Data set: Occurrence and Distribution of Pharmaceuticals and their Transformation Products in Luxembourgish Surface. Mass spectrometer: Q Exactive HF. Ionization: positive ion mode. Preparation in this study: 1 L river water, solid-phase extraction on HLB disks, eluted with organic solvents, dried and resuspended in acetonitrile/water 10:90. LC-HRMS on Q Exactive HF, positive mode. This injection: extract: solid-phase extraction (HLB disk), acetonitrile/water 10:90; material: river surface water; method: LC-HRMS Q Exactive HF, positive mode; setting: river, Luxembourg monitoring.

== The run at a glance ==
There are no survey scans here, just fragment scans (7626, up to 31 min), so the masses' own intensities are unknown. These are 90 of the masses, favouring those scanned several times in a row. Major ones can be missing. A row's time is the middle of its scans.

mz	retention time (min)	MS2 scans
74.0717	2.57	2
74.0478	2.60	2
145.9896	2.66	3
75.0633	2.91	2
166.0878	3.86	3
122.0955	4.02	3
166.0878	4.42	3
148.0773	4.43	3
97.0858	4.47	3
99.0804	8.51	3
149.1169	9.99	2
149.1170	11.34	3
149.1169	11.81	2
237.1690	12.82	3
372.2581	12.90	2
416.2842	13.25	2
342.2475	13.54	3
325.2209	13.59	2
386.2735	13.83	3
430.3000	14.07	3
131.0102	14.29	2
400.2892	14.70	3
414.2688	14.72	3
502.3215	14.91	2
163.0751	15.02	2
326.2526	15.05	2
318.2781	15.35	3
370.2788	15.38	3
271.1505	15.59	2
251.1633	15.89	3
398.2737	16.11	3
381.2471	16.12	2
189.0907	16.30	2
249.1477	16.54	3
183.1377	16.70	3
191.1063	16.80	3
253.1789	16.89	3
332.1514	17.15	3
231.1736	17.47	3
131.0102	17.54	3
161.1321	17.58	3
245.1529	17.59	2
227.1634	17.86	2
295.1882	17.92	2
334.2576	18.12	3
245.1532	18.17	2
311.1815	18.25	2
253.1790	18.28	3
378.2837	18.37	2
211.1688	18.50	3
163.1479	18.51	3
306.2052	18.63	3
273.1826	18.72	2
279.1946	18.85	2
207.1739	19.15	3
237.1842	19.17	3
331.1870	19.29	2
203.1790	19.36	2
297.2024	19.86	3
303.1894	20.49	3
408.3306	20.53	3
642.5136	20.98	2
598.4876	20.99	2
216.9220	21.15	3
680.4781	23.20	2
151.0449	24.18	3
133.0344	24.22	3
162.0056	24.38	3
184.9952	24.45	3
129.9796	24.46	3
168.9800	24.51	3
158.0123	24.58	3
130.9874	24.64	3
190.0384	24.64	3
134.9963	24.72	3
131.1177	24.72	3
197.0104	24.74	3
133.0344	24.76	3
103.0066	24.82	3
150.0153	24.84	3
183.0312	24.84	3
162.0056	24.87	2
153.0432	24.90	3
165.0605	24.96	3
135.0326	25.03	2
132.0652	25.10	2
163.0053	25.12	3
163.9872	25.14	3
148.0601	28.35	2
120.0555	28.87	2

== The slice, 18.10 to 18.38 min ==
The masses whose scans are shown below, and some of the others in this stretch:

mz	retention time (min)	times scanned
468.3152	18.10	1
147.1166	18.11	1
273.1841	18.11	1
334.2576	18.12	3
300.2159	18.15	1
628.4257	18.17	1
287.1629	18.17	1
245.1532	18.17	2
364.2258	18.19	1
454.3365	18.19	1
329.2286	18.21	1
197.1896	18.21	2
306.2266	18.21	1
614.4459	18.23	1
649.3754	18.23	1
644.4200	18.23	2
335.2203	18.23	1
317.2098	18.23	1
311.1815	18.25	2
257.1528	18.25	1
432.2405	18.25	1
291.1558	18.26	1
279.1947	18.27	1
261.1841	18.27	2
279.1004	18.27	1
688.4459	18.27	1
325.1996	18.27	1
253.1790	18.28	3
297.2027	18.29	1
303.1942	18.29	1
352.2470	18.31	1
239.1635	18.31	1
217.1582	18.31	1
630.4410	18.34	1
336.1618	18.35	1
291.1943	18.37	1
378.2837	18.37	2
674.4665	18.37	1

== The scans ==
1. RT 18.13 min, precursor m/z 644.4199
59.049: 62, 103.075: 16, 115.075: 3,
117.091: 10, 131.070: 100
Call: Likely formula C30H58O13 ([M+NH4]+, ion C30H62NO13+). (p = 0.89).
Fragment ions:
- 131.070 C6H11O3+
- 117.091 C6H13O2+
- 103.075 C5H11O2+
- 59.049 C3H7O+

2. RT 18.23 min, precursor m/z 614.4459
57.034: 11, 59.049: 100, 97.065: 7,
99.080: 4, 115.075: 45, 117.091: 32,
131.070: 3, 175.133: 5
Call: Likely formula C30H60O11 ([M+NH4]+, ion C30H64NO11+). (p = 0.95).
Fragment ions:
- 175.133 C9H19O3+
- 117.091 C6H13O2+
- 115.075 C6H11O2+
- 99.080 C6H11O+
- 97.065 C6H9O+
- 59.049 C3H7O+
- 57.034 C3H5O+
Chance of each structure for C30H60O11 [M+NH4]+:
- 16% CC(O)COC(C)COC(C)COC(C)COC(C)COC(C)COC(C)COC(C)COC(C)COCC1CO1 (in silico)
- 6% CC(CO)OCC(C)OCC(C)OCC(C)OCC(C)OCC(C)OCC(C)OCC(C)OCC(C)OCC1CO1 (in silico)
- 78% none of these

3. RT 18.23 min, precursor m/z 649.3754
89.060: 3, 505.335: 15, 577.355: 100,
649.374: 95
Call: Appears at about the same time as scan 1, and the two masses fit one molecule, C30H58O13, as [M+NH4]+ there and [M+Na]+ here. The ion is then C30H58NaO13+.
Chance of each structure for C30H58O13 [M+Na]+:
- 12% CCCCCCCCC(=O)OCCOCCOCCOCCOCCOCCOCCOCCOCCOCCC(=O)O
- 88% none of these

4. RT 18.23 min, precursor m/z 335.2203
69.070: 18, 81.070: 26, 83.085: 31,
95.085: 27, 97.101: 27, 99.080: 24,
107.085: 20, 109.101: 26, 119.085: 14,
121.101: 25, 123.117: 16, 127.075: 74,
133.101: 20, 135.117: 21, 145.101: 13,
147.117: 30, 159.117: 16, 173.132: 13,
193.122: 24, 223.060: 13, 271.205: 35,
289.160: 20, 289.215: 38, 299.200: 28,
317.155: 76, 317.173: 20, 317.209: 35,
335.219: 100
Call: Likely formula C20H30O4 ([M+H]+, ion C20H31O4+). (p = 0.72).
Fragment ions:
- 335.219 C20H31O4+ precursor
- 317.209 C20H29O3+ (loss of H2O)
- 299.200 C20H27O2+ (loss of 2 H2O)
- 289.215 C19H29O2+ (loss of CH2O2)
- 271.205 C19H27O+ (loss of CH2O2 + H2O)
- 193.122 C12H17O2+
- 173.132 C13H17+
- 159.117 C12H15+
- 147.117 C11H15+
- 145.101 C11H13+
- 135.117 C10H15+
- 133.101 C10H13+
- 127.075 C7H11O2+
- 123.117 C9H15+
- 121.101 C9H13+
- 119.085 C9H11+
- 109.101 C8H13+
- 107.085 C8H11+
- 99.080 C6H11O+
- 97.101 C7H13+
- 95.085 C7H11+
- 83.085 C6H11+
- 81.070 C6H9+
- 69.070 C5H9+

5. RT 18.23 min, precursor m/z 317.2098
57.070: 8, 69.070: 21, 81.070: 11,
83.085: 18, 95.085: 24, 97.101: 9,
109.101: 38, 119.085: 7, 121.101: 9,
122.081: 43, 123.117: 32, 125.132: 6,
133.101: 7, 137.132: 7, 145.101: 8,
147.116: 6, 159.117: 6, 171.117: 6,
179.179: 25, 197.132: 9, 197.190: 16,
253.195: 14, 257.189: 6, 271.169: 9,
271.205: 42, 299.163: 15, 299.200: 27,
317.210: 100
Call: Ion formula probably C20H29O3+. (p = 0.88).
Fragment ions:
- 317.210 C20H29O3+ precursor
- 299.200 C20H27O2+ (loss of H2O)
- 271.205 C19H27O+ (loss of CH2O2)
- 271.169 C18H23O2+ (loss of C2H6O)
- 257.189 C18H25O+ (loss of C2H4O2)
- 253.195 C19H25+ (loss of CH2O2 + H2O)
- 197.190 C13H25O+
- 197.132 C15H17+
- 179.179 C13H23+
- 171.117 C13H15+
- 159.117 C12H15+
- 147.116 C11H15+
- 145.101 C11H13+
- 137.132 C10H17+
- 133.101 C10H13+
- 125.132 C9H17+
- 123.117 C9H15+
- 121.101 C9H13+
- 119.085 C9H11+
- 109.101 C8H13+
- 97.101 C7H13+
- 95.085 C7H11+
- 83.085 C6H11+
- 81.070 C6H9+
- 69.070 C5H9+
- 57.070 C4H9+
Chance of each structure for C20H28O3 [M+H]+:
- 21% CC(C)(O)c1ccc2c(c1)CCC1C(C)(C(=O)O)CCCC21C
- 12% 12-hydroxy-kaura-9(11),16-dien-18-oic acid, C=C1CC23CCC4C(C)(C(=O)O)CCCC4(C)C2=CC(O)C1C3
- 3% CC1(C(=O)O)CCCC2(C)C3=CCC4CC3(C=C4CO)CCC12
- 64% none of these

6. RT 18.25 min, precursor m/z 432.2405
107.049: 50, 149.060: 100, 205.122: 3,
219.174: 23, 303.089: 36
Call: Ion formula probably C21H38NO6S+. (p = 0.66).
Fragment ions:
- 303.089 C13H19O6S+
- 219.174 C15H23O+
- 149.060 C9H9O2+
- 107.049 C7H7O+
Chance of each structure for C21H34O6S [M+NH4]+:
- 16% CC(C)(C)c1cc(CCC(=O)OCCCCS(=O)(=O)O)cc(C(C)(C)C)c1O (in silico)
- 84% none of these

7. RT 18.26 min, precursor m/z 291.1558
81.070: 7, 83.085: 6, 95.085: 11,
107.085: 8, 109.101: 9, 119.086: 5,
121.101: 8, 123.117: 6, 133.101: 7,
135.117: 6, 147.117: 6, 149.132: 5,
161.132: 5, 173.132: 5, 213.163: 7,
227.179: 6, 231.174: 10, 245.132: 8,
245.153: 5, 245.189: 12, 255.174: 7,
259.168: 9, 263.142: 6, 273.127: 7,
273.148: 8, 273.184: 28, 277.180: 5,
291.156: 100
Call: Likely formula C15H24O4 ([M+Na]+, ion C15H24NaO4+). (p = 0.95).
Fragment ions:
- 291.156 C15H24NaO4+ precursor
- 273.148 C15H22NaO3+ (loss of H2O)
- 173.132 C13H17+
- 161.132 C12H17+
- 149.132 C11H17+
- 147.117 C11H15+
- 135.117 C10H15+
- 133.101 C10H13+
- 123.117 C9H15+
- 121.101 C9H13+
- 119.086 C9H11+
- 109.101 C8H13+
- 107.085 C8H11+
- 95.085 C7H11+
- 83.085 C6H11+
- 81.070 C6H9+

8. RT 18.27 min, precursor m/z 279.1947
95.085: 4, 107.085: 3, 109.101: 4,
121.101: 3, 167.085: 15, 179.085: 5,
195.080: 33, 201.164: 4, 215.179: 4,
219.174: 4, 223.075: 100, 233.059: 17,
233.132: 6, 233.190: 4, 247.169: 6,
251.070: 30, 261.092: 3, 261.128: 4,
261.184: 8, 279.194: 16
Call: Composition C17H27O3+; not identified further. Much of the strong signal is not assigned to this ion.

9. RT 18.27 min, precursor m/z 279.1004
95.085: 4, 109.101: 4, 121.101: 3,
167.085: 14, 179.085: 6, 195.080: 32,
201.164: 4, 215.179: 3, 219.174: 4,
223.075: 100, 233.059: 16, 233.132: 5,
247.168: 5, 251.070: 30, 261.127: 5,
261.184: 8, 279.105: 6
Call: Likely formula C18H14O3 ([M+H]+, ion C18H15O3+). (p = 0.80).
Fragment ions:
- 279.105 C18H15O3+ precursor
- 251.070 C16H11O3+ (loss of C2H4)
- 233.059 C16H9O2+ (loss of C2H6O)
- 223.075 C15H11O2+ (loss of C3H4O)
- 195.080 C14H11O+ (loss of C4H4O2)
- 179.085 C14H11+
- 167.085 C13H11+
Chance of each structure:
- 49% 2-ethoxy-3-phenylnaphthalene-1,4-dione, CCOC1=C(c2ccccc2)C(=O)c2ccccc2C1=O as [M+H]+
- 7% 2-ethoxy-6-phenylnaphthalene-1,4-dione, CCOC1=CC(=O)c2cc(-c3ccccc3)ccc2C1=O as [M+H]+
- 4% ethyl 2-[3-(2-hydroxyphenyl)prop-2-enoyl]benzoate, CCOC(=O)c1ccccc1C(=O)C=Cc1ccccc1O as [M+H-H2O]+
- 3% CCOC1=C(c2ccccc2)C(=O)C(=O)c2ccccc21 as [M+H]+ (in silico)
- 37% none of these

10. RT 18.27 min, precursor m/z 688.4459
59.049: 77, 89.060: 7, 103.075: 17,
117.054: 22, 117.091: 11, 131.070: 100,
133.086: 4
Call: Likely formula C32H62O14 ([M+NH4]+, ion C32H66NO14+). (p = 0.89).
Fragment ions:
- 133.086 C6H13O3+
- 131.070 C6H11O3+
- 117.091 C6H13O2+
- 117.054 C5H9O3+
- 103.075 C5H11O2+
- 89.060 C4H9O2+
- 59.049 C3H7O+

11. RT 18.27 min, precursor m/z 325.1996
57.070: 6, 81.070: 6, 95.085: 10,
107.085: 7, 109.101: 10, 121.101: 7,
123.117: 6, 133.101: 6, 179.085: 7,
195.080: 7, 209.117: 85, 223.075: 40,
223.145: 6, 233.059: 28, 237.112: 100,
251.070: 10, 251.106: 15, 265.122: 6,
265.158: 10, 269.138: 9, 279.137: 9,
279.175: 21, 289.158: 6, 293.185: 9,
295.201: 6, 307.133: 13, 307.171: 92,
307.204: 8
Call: Ion formula probably C18H29O5+. This scan alone may not settle the call.

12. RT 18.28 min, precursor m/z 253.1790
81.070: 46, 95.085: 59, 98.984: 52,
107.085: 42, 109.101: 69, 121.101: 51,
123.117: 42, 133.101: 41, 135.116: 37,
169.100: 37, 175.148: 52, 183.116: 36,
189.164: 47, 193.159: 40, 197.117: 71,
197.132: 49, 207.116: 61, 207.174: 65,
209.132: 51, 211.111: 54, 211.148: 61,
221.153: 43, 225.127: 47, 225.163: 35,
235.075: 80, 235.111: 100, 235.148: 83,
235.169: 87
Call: Composition C15H25O3+; not identified further. (p = 0.99).
Fragment ions:
- 235.169 C15H23O2+ (loss of H2O)
- 221.153 C14H21O2+ (loss of CH4O)
- 207.174 C14H23O+ (loss of CH2O2)
- 197.117 C11H17O3+ (loss of C4H8)
- 193.159 C13H21O+ (loss of C2H4O2)
- 189.164 C14H21+ (loss of CH2O2 + H2O)
- 183.116 C14H15+
- 175.148 C13H19+ (loss of C2H6O3)
- 169.100 C13H13+
- 135.116 C10H15+
- 133.101 C10H13+
- 123.117 C9H15+
- 121.101 C9H13+
- 109.101 C8H13+
- 107.085 C8H11+
- 95.085 C7H11+
- 81.070 C6H9+

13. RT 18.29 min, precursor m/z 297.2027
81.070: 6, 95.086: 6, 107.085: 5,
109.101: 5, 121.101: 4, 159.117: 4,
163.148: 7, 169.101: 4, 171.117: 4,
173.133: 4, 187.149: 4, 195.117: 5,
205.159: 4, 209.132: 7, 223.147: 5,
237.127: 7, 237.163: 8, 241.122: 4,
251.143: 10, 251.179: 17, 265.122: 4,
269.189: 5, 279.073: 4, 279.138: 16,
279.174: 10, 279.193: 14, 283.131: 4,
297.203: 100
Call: Mass differences fit H2O to 279.193. By mass alone: 95.086 C7H11+, 81.070 C6H9+.

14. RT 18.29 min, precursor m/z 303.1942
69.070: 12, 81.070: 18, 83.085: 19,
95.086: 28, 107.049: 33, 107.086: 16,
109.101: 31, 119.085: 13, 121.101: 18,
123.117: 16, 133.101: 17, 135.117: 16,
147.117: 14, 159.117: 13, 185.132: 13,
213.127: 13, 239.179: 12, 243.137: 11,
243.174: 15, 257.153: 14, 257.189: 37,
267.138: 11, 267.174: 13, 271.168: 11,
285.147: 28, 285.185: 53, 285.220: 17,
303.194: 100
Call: Composition C19H27O3+; not identified further. (p = 0.98).
Fragment ions:
- 303.194 C19H27O3+ precursor
- 285.185 C19H25O2+ (loss of H2O)
- 271.168 C18H23O2+ (loss of CH4O)
- 267.174 C19H23O+ (loss of 2 H2O)
- 257.189 C18H25O+ (loss of CH2O2)
- 257.153 C17H21O2+ (loss of C2H6O)
- 243.174 C17H23O+ (loss of C2H4O2)
- 243.137 C16H19O2+ (loss of C3H8O)
- 239.179 C18H23+ (loss of CH2O2 + H2O)
- 213.127 C15H17O+ (loss of C4H10O2)
- 185.132 C14H17+
- 159.117 C12H15+
- 147.117 C11H15+
- 135.117 C10H15+
- 133.101 C10H13+
- 123.117 C9H15+
- 121.101 C9H13+
- 119.085 C9H11+
- 109.101 C8H13+
- 107.086 C8H11+
- 107.049 C7H7O+
- 95.086 C7H11+
- 83.085 C6H11+
- 81.070 C6H9+
- 69.070 C5H9+

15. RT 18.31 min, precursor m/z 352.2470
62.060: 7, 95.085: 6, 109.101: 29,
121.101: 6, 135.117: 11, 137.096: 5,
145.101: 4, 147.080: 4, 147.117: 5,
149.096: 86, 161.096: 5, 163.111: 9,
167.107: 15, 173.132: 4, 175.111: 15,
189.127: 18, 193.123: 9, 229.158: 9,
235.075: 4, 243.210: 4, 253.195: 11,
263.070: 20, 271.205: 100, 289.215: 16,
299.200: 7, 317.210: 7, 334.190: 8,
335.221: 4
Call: Elutes with scan 4, and together they fit one molecule, C20H30O4, as [M+H]+ there and [M+NH4]+ here. That would make the ion C20H34NO4+.
Fragment ions:
- 335.221 C20H31O4+ (loss of NH3)
- 317.210 C20H29O3+ (loss of H2O + NH3)
- 299.200 C20H27O2+ (loss of 2 H2O + NH3)
- 289.215 C19H29O2+ (loss of CH5NO2)
- 271.205 C19H27O+
- 253.195 C19H25+
- 193.123 C12H17O2+
- 189.127 C13H17O+
- 175.111 C12H15O+
- 167.107 C10H15O2+
- 163.111 C11H15O+
- 161.096 C11H13O+
- 149.096 C10H13O+
- 147.117 C11H15+
- 137.096 C9H13O+
- 135.117 C10H15+
- 121.101 C9H13+
- 109.101 C8H13+
- 95.085 C7H11+

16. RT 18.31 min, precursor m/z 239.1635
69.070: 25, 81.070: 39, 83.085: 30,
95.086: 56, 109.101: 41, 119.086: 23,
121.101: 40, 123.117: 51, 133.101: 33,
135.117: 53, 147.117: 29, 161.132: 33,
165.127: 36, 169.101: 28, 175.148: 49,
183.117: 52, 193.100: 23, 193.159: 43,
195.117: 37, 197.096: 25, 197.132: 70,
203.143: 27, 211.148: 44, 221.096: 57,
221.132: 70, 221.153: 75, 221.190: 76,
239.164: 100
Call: Composition C14H23O3+; not identified further. (p = 0.98).
Fragment ions:
- 239.164 C14H23O3+ precursor
- 221.153 C14H21O2+ (loss of H2O)
- 203.143 C14H19O+ (loss of 2 H2O)
- 193.159 C13H21O+ (loss of CH2O2)
- 175.148 C13H19+ (loss of CH2O2 + H2O)
- 169.101 C13H13+
- 165.127 C11H17O+ (loss of C3H6O2)
- 161.132 C12H17+ (loss of C2H6O3)
- 147.117 C11H15+ (loss of C3H8O3)
- 135.117 C10H15+
- 133.101 C10H13+
- 123.117 C9H15+
- 121.101 C9H13+
- 119.086 C9H11+
- 109.101 C8H13+
- 95.086 C7H11+
- 83.085 C6H11+
- 81.070 C6H9+
- 69.070 C5H9+

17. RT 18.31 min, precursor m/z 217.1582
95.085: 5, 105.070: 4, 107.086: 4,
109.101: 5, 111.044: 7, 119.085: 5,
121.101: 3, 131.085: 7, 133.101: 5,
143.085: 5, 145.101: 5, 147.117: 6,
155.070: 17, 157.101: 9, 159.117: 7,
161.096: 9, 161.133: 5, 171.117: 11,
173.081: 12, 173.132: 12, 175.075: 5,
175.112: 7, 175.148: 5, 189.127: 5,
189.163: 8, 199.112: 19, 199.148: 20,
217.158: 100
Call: Composition C15H21O+; not identified further. (p = 1.00).
Fragment ions:
- 217.158 C15H21O+ precursor
- 199.148 C15H19+ (loss of H2O)
- 189.163 C14H21+ (loss of CO)
- 189.127 C13H17O+ (loss of C2H4)
- 175.148 C13H19+ (loss of C2H2O)
- 175.112 C12H15O+ (loss of C3H6)
- 173.132 C13H17+ (loss of C2H4O)
- 171.117 C13H15+ (loss of C2H6O)
- 161.133 C12H17+ (loss of C3H4O)
- 161.096 C11H13O+ (loss of C4H8)
- 159.117 C12H15+ (loss of C3H6O)
- 157.101 C12H13+ (loss of C3H8O)
- 147.117 C11H15+ (loss of C4H6O)
- 145.101 C11H13+ (loss of C4H8O)
- 143.085 C11H11+ (loss of C4H10O)
- 133.101 C10H13+ (loss of C5H8O)
- 131.085 C10H11+ (loss of C5H10O)
- 121.101 C9H13+ (loss of C6H8O)
- 119.085 C9H11+ (loss of C6H10O)
- 109.101 C8H13+
- 107.086 C8H11+
- 105.070 C8H9+
- 95.085 C7H11+

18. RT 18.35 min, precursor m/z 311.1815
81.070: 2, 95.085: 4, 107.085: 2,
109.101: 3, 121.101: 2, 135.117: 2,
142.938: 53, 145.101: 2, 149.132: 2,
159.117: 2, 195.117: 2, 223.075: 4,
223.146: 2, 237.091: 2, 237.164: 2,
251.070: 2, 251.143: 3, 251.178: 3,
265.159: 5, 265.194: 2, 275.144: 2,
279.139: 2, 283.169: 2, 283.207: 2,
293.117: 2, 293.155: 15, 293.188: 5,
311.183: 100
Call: By mass alone: 109.101 C8H13+, 95.085 C7H11+.

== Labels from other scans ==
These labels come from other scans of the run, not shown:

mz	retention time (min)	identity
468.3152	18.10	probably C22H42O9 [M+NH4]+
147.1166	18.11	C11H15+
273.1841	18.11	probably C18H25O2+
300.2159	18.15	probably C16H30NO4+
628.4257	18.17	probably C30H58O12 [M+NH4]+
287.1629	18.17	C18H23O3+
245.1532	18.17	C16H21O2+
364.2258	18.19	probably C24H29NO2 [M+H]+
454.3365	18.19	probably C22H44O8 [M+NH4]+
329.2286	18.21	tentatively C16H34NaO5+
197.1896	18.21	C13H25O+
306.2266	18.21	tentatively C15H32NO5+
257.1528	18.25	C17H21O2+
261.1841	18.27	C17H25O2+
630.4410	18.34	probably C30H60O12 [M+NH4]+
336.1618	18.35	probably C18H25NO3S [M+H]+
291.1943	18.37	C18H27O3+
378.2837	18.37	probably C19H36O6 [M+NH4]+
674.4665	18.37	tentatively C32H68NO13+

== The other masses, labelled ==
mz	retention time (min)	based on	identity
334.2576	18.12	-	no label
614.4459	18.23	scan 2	probably C30H60O11 [M+NH4]+
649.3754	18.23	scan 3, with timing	probably [M+Na]+ of the molecule that gives 644.4200 (C30H58O13)
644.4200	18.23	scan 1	probably C30H58O13 [M+NH4]+
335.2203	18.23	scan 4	probably C20H30O4 [M+H]+
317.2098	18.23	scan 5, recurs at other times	tentatively C20H29O3+ (perhaps background, or a peak's tail)
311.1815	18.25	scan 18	no label
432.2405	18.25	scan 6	tentatively C21H38NO6S+
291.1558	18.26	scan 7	probably C15H24O4 [M+Na]+
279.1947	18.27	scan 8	probably C17H27O3+ (the spectrum may be mixed)
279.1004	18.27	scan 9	probably C18H14O3 [M+H]+
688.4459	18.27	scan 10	probably C32H62O14 [M+NH4]+
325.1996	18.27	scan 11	tentatively C18H29O5+
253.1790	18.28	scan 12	C15H25O3+
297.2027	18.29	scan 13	no label
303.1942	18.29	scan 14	C19H27O3+
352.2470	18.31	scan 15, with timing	probably [M+NH4]+ of the molecule that gives 335.2203 (C20H30O4)
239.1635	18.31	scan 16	C14H23O3+
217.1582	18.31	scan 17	C15H21O+

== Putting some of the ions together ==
- At 18.23 min, 2 masses probably come from one molecule, C30H58O13: 644.4200 [M+NH4]+ and 649.3754 [M+Na]+.
- At 18.23 min, 2 masses probably come from one molecule, C20H30O4: 335.2203 [M+H]+ and 352.2470 [M+NH4]+.